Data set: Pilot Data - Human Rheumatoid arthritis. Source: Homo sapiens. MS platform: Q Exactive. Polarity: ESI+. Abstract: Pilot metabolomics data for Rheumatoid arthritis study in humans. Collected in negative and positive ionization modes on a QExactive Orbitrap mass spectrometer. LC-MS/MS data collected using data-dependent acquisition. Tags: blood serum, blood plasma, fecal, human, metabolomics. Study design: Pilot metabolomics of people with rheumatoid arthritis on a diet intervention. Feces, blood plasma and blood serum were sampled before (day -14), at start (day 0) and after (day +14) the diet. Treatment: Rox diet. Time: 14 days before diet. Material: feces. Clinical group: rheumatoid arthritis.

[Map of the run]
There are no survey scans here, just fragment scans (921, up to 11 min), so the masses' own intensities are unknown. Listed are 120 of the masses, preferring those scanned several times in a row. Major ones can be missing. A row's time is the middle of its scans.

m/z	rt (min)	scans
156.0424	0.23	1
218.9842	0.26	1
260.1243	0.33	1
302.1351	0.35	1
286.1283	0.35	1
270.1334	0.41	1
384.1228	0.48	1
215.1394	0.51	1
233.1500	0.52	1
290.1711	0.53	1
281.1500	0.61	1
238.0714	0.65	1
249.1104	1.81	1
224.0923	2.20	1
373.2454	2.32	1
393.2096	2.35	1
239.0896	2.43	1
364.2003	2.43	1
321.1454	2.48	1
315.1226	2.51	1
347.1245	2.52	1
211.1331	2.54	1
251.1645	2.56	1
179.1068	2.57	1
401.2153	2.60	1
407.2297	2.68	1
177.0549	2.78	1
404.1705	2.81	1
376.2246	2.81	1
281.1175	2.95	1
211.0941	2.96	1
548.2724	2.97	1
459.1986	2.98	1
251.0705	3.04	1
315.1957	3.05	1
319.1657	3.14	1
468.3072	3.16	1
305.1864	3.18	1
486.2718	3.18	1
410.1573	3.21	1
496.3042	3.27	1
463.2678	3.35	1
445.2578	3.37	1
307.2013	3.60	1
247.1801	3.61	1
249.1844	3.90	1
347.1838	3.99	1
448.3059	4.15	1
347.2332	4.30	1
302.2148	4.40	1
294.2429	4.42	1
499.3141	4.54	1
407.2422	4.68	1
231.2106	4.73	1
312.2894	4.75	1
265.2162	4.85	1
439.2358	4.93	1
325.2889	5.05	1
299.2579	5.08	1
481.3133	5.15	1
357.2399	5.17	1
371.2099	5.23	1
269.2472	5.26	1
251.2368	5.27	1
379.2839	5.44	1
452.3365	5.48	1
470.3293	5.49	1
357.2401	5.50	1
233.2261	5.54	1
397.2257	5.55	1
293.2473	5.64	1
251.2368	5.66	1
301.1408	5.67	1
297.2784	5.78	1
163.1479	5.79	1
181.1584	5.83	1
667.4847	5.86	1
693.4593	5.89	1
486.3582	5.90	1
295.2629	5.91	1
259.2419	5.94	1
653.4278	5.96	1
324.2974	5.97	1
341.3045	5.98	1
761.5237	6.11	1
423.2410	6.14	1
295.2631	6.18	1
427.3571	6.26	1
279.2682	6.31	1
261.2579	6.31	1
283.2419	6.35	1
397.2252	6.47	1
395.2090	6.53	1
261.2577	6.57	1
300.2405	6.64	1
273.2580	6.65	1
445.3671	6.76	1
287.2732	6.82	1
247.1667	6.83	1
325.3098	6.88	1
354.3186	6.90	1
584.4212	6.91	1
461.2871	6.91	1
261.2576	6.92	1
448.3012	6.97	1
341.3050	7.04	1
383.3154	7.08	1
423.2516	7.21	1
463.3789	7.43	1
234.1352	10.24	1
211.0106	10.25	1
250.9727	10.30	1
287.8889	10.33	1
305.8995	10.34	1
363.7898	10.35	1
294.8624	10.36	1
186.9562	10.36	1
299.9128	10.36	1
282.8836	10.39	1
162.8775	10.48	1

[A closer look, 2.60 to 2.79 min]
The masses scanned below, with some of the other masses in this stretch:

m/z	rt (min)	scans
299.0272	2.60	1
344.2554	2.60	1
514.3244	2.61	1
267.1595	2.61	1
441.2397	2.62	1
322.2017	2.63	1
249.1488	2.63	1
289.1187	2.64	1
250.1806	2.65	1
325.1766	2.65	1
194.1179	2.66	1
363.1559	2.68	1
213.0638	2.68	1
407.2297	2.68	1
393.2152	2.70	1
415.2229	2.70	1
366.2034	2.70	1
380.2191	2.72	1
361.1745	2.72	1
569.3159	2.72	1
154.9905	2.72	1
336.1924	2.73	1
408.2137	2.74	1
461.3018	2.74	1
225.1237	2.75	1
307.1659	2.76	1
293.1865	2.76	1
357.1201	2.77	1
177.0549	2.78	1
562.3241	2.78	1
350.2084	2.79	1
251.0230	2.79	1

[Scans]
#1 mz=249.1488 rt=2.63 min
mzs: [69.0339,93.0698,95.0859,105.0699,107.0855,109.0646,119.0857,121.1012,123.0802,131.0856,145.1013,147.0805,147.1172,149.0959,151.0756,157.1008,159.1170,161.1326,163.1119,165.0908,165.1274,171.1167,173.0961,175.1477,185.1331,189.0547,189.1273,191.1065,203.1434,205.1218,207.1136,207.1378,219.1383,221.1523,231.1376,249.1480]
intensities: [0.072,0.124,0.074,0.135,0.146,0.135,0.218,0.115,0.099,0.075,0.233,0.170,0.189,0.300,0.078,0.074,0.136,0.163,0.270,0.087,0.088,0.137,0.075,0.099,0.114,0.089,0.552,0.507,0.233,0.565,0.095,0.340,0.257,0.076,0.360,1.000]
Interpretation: The ion is C15H21O3+. (p = 1.00).
Peaks: 69.0339: C4H5O+; 93.0698: C7H9+; 95.0859: C7H11+; 105.0699: C8H9+; 107.0855: C8H11+; 109.0646: C7H9O+; 119.0857: C9H11+; 121.1012: C9H13+; 123.0802: C8H11O+; 131.0856: C10H11+; 145.1013: C11H13+; 147.0805: C10H11O+; 147.1172: C11H15+; 149.0959: C10H13O+; 151.0756: C9H11O2+; 157.1008: C12H13+; 159.1170: C12H15+; 161.1326: C12H17+; 163.1119: C11H15O+; 165.0908: C10H13O2+; 165.1274: C11H17O+; 171.1167: C13H15+; 173.0961: C12H13O+; 175.1477: C13H19+; 185.1331: C14H17+; 189.1273: C13H17O+; 191.1065: C12H15O2+; 203.1434: C14H19O+; 205.1218: C13H17O2+; 207.1378: C13H19O2+; 219.1383: C14H19O2+; 231.1376: C15H19O2+; 249.1480: precursor

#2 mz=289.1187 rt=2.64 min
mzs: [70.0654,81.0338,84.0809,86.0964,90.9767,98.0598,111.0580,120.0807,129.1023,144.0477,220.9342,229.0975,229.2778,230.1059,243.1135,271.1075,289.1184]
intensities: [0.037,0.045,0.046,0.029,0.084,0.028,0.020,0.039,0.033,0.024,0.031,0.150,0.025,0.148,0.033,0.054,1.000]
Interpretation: Tentative composition C15H17N2O4+. This spectrum alone may not be enough to confirm it. (p = 0.54).
Peaks: 70.0654: C4H8N+; 81.0338: C5H5O+; 84.0809: C5H10N+; 86.0964: C5H12N+; 98.0598: C5H8NO+; 120.0807: C8H10N+; 229.0975: C13H13N2O2+; 230.1059: C13H14N2O2+•; 243.1135: C14H15N2O2+; 271.1075: C15H15N2O3+; 289.1184: precursor
Chance of each structure for C15H16N2O4 [M+H]+: Apaziquone, Cn1c(C=CCO)c(CO)c2c1C(=O)C=C(N1CC1)C2=O: 0.12; something else: 0.88

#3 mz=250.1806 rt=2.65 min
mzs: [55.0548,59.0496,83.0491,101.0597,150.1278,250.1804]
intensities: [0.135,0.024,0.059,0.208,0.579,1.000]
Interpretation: The ion is C15H24NO2+. (p = 1.00).
Peaks: 55.0548: C4H7+; 59.0496: C3H7O+; 83.0491: C5H7O+; 101.0597: C5H9O2+; 150.1278: C10H16N+; 250.1804: precursor

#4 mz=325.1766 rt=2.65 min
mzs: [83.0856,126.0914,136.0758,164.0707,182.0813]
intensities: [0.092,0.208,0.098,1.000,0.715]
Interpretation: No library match. Tentative formulas, best first: C16H25N2O5+, score 0.29. Fragments with one fitting formula: 136.0758 C8H10NO+, 126.0914 C7H12NO+, 83.0856 C6H11+.

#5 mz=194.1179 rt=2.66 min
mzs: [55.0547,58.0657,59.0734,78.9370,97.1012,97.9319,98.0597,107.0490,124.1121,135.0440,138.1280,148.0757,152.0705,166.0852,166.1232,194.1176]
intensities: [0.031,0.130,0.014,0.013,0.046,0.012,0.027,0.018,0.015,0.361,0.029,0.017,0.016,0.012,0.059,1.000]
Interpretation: [M]+ of C11H16NO2; best candidate, uncertain: (4-carboxyphenyl)methyl-trimethylazanium, C[N+](C)(C)Cc1ccc(C(=O)O)cc1. (p = 0.54).
Peaks: 55.0547: C4H7+; 58.0657: C3H8N+; 97.1012: C7H13+; 98.0597: C5H8NO+; 107.0490: C7H7O+; 124.1121: C8H14N+; 135.0440: C8H7O2+; 138.1280: C9H16N+; 148.0757: C9H10NO+; 152.0705: C8H10NO2+; 166.1232: C10H16NO+; 194.1176: precursor
Chance of each structure for C11H16NO2 [M]+: (4-carboxyphenyl)methyl-trimethylazanium, C[N+](C)(C)Cc1ccc(C(=O)O)cc1: 0.54; (3-carboxyphenyl)methyl-trimethylazanium, C[N+](C)(C)Cc1cccc(C(=O)O)c1: 0.06; something else: 0.40

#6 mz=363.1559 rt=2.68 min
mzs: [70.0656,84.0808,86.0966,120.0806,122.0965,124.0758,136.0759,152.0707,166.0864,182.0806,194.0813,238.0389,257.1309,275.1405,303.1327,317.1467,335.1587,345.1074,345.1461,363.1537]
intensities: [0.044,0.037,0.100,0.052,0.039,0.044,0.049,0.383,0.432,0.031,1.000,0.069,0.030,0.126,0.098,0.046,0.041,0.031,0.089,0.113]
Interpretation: Tentative composition C18H23N2O6+. (p = 0.50).
Peaks: 70.0656: C4H8N+; 86.0966: C5H12N+; 120.0806: C8H10N+; 124.0758: C7H10NO+; 136.0759: C8H10NO+; 152.0707: C8H10NO2+; 166.0864: C9H12NO2+; 194.0813: C10H12NO3+; 363.1537: precursor

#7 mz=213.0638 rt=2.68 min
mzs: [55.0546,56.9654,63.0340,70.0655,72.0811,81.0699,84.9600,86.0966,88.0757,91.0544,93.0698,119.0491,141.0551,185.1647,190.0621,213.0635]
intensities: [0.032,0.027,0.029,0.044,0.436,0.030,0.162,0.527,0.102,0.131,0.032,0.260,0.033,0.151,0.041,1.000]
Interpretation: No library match. Tentative formulas, best first: C5H14N2O5P+, score 0.15. Fragments with one fitting formula: 141.0551 C7H9O3+, 93.0698 C7H9+, 91.0544 C7H7+, 88.0757 C4H10NO+, 81.0699 C6H9+, 72.0811 C4H10N+, 70.0655 C4H8N+, 55.0546 C4H7+.

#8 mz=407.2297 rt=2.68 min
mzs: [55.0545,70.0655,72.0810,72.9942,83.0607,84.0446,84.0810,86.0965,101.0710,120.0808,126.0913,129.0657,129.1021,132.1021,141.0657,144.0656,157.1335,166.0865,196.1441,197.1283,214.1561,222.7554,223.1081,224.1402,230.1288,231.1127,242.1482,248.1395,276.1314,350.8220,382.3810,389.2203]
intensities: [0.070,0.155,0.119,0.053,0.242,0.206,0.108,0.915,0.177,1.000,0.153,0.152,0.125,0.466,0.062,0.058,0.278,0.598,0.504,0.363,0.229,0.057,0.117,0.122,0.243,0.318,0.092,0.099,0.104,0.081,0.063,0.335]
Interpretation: Tentatively Gln-Leu-Phe, CC(C)CC(NC(=O)C(N)CCC(N)=O)C(=O)NC(Cc1ccccc1)C(=O)O or a related isomer (C20H30N4O5, [M+H]+). (p = 0.52).
Peaks: 55.0545: C4H7+; 70.0655: C4H8N+; 72.0810: C4H10N+; 83.0607: C4H7N2+; 84.0446: C4H6NO+; 84.0810: C5H10N+; 86.0965: C5H12N+; 101.0710: C4H9N2O+; 120.0808: C8H10N+; 126.0913: C7H12NO+; 129.0657: C5H9N2O2+; 129.1021: C6H13N2O+; 132.1021: C6H14NO2+; 141.0657: C6H9N2O2+; 144.0656: C6H10NO3+; 157.1335: C8H17N2O+; 166.0865: C9H12NO2+; 196.1441: C10H18N3O+; 197.1283: C10H17N2O2+; 223.1081: C11H15N2O3+; 224.1402: C11H18N3O2+; 230.1288: C13H16N3O+; 231.1127: C13H15N2O2+; 248.1395: C13H18N3O2+
Chance of each structure for C20H30N4O5 [M+H]+: Gln-Leu-Phe, CC(C)CC(NC(=O)C(N)CCC(N)=O)C(=O)NC(Cc1ccccc1)C(=O)O: 0.43; Gln-Ile-Phe, CCC(C)C(NC(=O)C(N)CCC(N)=O)C(=O)NC(Cc1ccccc1)C(=O)O: 0.12; something else: 0.45

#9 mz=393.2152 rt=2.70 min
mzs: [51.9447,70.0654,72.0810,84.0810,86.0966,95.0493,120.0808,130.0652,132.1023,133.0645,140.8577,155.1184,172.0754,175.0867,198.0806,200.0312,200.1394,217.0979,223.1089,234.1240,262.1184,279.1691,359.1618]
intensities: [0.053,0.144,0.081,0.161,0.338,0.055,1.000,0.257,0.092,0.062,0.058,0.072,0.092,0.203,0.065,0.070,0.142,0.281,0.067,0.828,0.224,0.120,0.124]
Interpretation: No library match. Formula: undetermined. Fragments with one fitting formula: 155.1184 C8H15N2O+, 133.0645 C9H9O+, 132.1023 C6H14NO2+, 130.0652 C9H8N+, 120.0808 C8H10N+, 95.0493 C6H7O+, 86.0966 C5H12N+, 84.0810 C5H10N+, 72.0810 C4H10N+, 70.0654 C4H8N+.

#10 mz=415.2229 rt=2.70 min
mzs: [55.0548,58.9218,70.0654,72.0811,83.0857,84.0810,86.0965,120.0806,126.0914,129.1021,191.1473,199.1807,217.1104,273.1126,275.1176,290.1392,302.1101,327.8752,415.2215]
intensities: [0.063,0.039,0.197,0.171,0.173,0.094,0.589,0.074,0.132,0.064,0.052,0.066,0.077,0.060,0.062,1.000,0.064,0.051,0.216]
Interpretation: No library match. Tentative formulas, best first: C23H31N2O5+, score 0.77. The first would be C23H30N2O5 as [M+H]+. Under C23H31N2O5+: fragment formulas: 290.1392 C16H20NO4+, 273.1126 C16H17O4+, 199.1807 C11H23N2O+, 129.1021 C6H13N2O+, 126.0914 C7H12NO+, 120.0806 C8H10N+, 86.0965 C5H12N+, 84.0810 C5H10N+, 83.0857 C6H11+, 72.0811 C4H10N+, 70.0654 C4H8N+, 55.0548 C4H7+.

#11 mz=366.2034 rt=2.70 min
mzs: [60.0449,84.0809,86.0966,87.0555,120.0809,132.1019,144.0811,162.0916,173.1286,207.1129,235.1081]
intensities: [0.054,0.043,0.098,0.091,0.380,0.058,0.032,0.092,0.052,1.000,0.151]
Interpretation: Ion C18H28N3O5+, likely [M+H]+ of C18H27N3O5; structure open. (p = 1.00).
Peaks: 60.0449: C2H6NO+; 84.0809: C5H10N+; 86.0966: C5H12N+; 87.0555: C3H7N2O+; 120.0809: C8H10N+; 132.1019: C6H14NO2+; 162.0916: C10H12NO+; 173.1286: C8H17N2O2+; 207.1129: C11H15N2O2+; 235.1081: C12H15N2O3+
Chance of each structure for C18H27N3O5 [M+H]+: Ser-Phe-Leu, CC(C)CC(NC(=O)C(Cc1ccccc1)NC(=O)C(N)CO)C(=O)O: 0.20; Ser-Phe-Ile, CCC(C)C(NC(=O)C(Cc1ccccc1)NC(=O)C(N)CO)C(=O)O: 0.14; something else: 0.66

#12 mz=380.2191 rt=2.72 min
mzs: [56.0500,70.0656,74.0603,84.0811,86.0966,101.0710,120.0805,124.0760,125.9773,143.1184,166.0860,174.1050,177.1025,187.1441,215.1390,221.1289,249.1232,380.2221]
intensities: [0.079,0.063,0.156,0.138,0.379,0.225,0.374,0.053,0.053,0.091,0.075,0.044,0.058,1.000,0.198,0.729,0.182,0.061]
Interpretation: Ion C19H30N3O5+, likely [M+H]+ of C19H29N3O5; structure open. (p = 0.99).
Peaks: 56.0500: C3H6N+; 70.0656: C4H8N+; 74.0603: C3H8NO+; 84.0811: C5H10N+; 86.0966: C5H12N+; 101.0710: C4H9N2O+; 120.0805: C8H10N+; 124.0760: C7H10NO+; 143.1184: C7H15N2O+; 166.0860: C9H12NO2+; 177.1025: C10H13N2O+; 187.1441: C9H19N2O2+; 215.1390: C10H19N2O3+; 221.1289: C12H17N2O2+; 249.1232: C13H17N2O3+; 380.2221: precursor
Chance of each structure for C19H29N3O5 [M+H]+: Thr-Phe-Ile, CCC(C)C(NC(=O)C(Cc1ccccc1)NC(=O)C(N)C(C)O)C(=O)O: 0.16; Thr-Phe-Leu, CC(C)CC(NC(=O)C(Cc1ccccc1)NC(=O)C(N)C(C)O)C(=O)O: 0.05; something else: 0.79

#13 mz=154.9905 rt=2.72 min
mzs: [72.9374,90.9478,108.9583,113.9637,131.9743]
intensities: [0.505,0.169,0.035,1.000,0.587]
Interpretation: Reads as inorganic or metal-containing ion. (p = 0.80)

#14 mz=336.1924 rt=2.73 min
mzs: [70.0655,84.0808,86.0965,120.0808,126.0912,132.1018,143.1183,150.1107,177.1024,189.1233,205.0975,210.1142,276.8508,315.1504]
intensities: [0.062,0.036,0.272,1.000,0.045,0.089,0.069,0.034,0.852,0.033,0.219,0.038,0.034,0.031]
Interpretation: Ion C17H26N3O4+, likely [M+H]+ of C17H25N3O4; structure open. (p = 0.99).
Peaks: 70.0655: C4H8N+; 86.0965: C5H12N+; 120.0808: C8H10N+; 126.0912: C7H12NO+; 132.1018: C6H14NO2+; 143.1183: C7H15N2O+; 177.1024: C10H13N2O+; 205.0975: C11H13N2O2+
Chance of each structure for C17H25N3O4 [M+H]+: Gly-Phe-Leu, CC(C)CC(NC(=O)C(Cc1ccccc1)NC(=O)CN)C(=O)O: 0.20; Gly-Phe-Ile, CCC(C)C(NC(=O)C(Cc1ccccc1)NC(=O)CN)C(=O)O: 0.06; Phe-Gly-Leu, CC(C)CC(NC(=O)CNC(=O)C(N)Cc1ccccc1)C(=O)O: 0.03; something else: 0.71

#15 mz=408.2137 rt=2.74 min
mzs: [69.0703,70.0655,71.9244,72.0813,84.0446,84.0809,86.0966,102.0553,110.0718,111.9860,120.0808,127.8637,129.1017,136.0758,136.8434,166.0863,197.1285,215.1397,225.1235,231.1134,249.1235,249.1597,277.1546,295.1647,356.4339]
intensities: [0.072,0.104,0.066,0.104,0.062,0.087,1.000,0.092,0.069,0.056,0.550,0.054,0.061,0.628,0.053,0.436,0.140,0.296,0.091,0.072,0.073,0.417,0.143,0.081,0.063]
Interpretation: Ion C20H30N3O6+, likely [M+H]+ of C20H29N3O6; structure open. (p = 0.97).
Peaks: 69.0703: C5H9+; 70.0655: C4H8N+; 72.0813: C4H10N+; 84.0446: C4H6NO+; 84.0809: C5H10N+; 86.0966: C5H12N+; 102.0553: C4H8NO2+; 110.0718: C5H8N3+; 120.0808: C8H10N+; 129.1017: C6H13N2O+; 136.0758: C8H10NO+; 166.0863: C9H12NO2+; 197.1285: C10H17N2O2+; 215.1397: C10H19N2O3+; 225.1235: C11H17N2O3+; 231.1134: C13H15N2O2+; 249.1235: C13H17N2O3+; 249.1597: C14H21N2O2+; 277.1546: C15H21N2O3+; 295.1647: C15H23N2O4+
Chance of each structure for C20H29N3O6 [M+H]+: Glu-Leu-Phe, CC(C)CC(NC(=O)C(N)CCC(=O)O)C(=O)NC(Cc1ccccc1)C(=O)O: 0.08; Glu-Ile-Phe, CCC(C)C(NC(=O)C(N)CCC(=O)O)C(=O)NC(Cc1ccccc1)C(=O)O: 0.03; something else: 0.89

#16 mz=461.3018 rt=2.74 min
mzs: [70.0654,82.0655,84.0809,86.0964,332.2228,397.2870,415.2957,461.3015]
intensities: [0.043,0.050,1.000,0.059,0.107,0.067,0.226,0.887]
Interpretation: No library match. Tentative formulas, best first: C26H41N2O5+, score 0.60. The first would be C26H40N2O5 as [M+H]+. Under C26H41N2O5+: fragment formulas: 415.2957 C25H39N2O3+, 332.2228 C20H30NO3+, 86.0964 C5H12N+, 84.0809 C5H10N+, 82.0655 C5H8N+, 70.0654 C4H8N+. Precursor loses CH2O2 to 415.2957.

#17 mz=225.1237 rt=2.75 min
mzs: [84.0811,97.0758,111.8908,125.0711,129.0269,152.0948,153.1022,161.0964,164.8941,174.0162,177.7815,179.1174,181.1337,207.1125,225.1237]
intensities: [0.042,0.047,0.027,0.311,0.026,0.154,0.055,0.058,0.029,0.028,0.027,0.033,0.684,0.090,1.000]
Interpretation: Ion C11H17N2O3+, likely [M+H]+ of C11H16N2O3; structure open. (p = 0.71).
Peaks: 84.0811: C5H10N+; 97.0758: C5H9N2+; 125.0711: C6H9N2O+; 152.0948: C8H12N2O+•; 153.1022: C8H13N2O+; 179.1174: C10H15N2O+; 181.1337: C10H17N2O+; 207.1125: C11H15N2O2+; 225.1237: precursor

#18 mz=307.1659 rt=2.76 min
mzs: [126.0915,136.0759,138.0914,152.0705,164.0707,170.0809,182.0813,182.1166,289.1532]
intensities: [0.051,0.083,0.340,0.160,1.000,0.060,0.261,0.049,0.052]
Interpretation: The ion is C16H23N2O4+. (p = 0.99).
Peaks: 126.0915: C7H12NO+; 136.0759: C8H10NO+; 138.0914: C8H12NO+; 152.0705: C8H10NO2+; 164.0707: C9H10NO2+; 170.0809: C8H12NO3+; 182.0813: C9H12NO3+

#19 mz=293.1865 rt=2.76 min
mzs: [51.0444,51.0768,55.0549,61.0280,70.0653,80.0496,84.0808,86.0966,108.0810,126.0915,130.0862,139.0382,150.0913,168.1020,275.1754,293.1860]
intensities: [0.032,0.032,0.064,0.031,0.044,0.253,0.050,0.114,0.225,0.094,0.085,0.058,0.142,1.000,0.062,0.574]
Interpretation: Tentative composition C16H25N2O3+. A better scan would help confirm this. (p = 0.87).
Peaks: 55.0549: C4H7+; 70.0653: C4H8N+; 80.0496: C5H6N+; 84.0808: C5H10N+; 86.0966: C5H12N+; 108.0810: C7H10N+; 126.0915: C7H12NO+; 130.0862: C6H12NO2+; 139.0382: C7H7O3+; 150.0913: C9H12NO+; 168.1020: C9H14NO2+; 275.1754: C16H23N2O2+; 293.1860: precursor

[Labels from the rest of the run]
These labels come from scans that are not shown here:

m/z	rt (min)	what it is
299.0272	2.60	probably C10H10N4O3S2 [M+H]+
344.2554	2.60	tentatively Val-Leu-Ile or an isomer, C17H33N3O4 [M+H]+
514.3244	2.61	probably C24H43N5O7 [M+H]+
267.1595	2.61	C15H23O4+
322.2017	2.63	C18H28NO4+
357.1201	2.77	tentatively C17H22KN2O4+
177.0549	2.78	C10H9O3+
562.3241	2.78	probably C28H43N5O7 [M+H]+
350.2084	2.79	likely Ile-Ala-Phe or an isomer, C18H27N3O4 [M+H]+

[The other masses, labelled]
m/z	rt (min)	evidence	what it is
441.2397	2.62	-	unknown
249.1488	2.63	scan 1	C15H21O3+
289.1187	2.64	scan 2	tentatively C15H17N2O4+
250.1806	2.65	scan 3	C15H24NO2+
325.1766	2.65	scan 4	unknown
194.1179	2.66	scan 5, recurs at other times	tentatively (4-carboxyphenyl)methyl-trimethylazanium, C11H16NO2 [M]+, usually a lab contaminant (perhaps background, or a peak's tail)
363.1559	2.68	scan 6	tentatively C18H23N2O6+
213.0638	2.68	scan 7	unknown
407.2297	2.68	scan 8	tentatively Gln-Leu-Phe or an isomer, C20H30N4O5 [M+H]+
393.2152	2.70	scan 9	unknown
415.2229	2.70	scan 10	unknown
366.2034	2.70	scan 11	probably C18H27N3O5 [M+H]+
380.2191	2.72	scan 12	probably C19H29N3O5 [M+H]+
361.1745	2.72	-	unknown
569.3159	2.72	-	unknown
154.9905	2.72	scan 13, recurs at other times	probably an inorganic or metal-containing ion (perhaps background, or a peak's tail)
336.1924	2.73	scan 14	probably C17H25N3O4 [M+H]+
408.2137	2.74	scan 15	probably C20H29N3O6 [M+H]+
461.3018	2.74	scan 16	unknown
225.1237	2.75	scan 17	probably C11H16N2O3 [M+H]+
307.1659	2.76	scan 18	C16H23N2O4+
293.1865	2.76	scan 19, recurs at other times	tentatively C16H25N2O3+ (perhaps background, or a peak's tail)
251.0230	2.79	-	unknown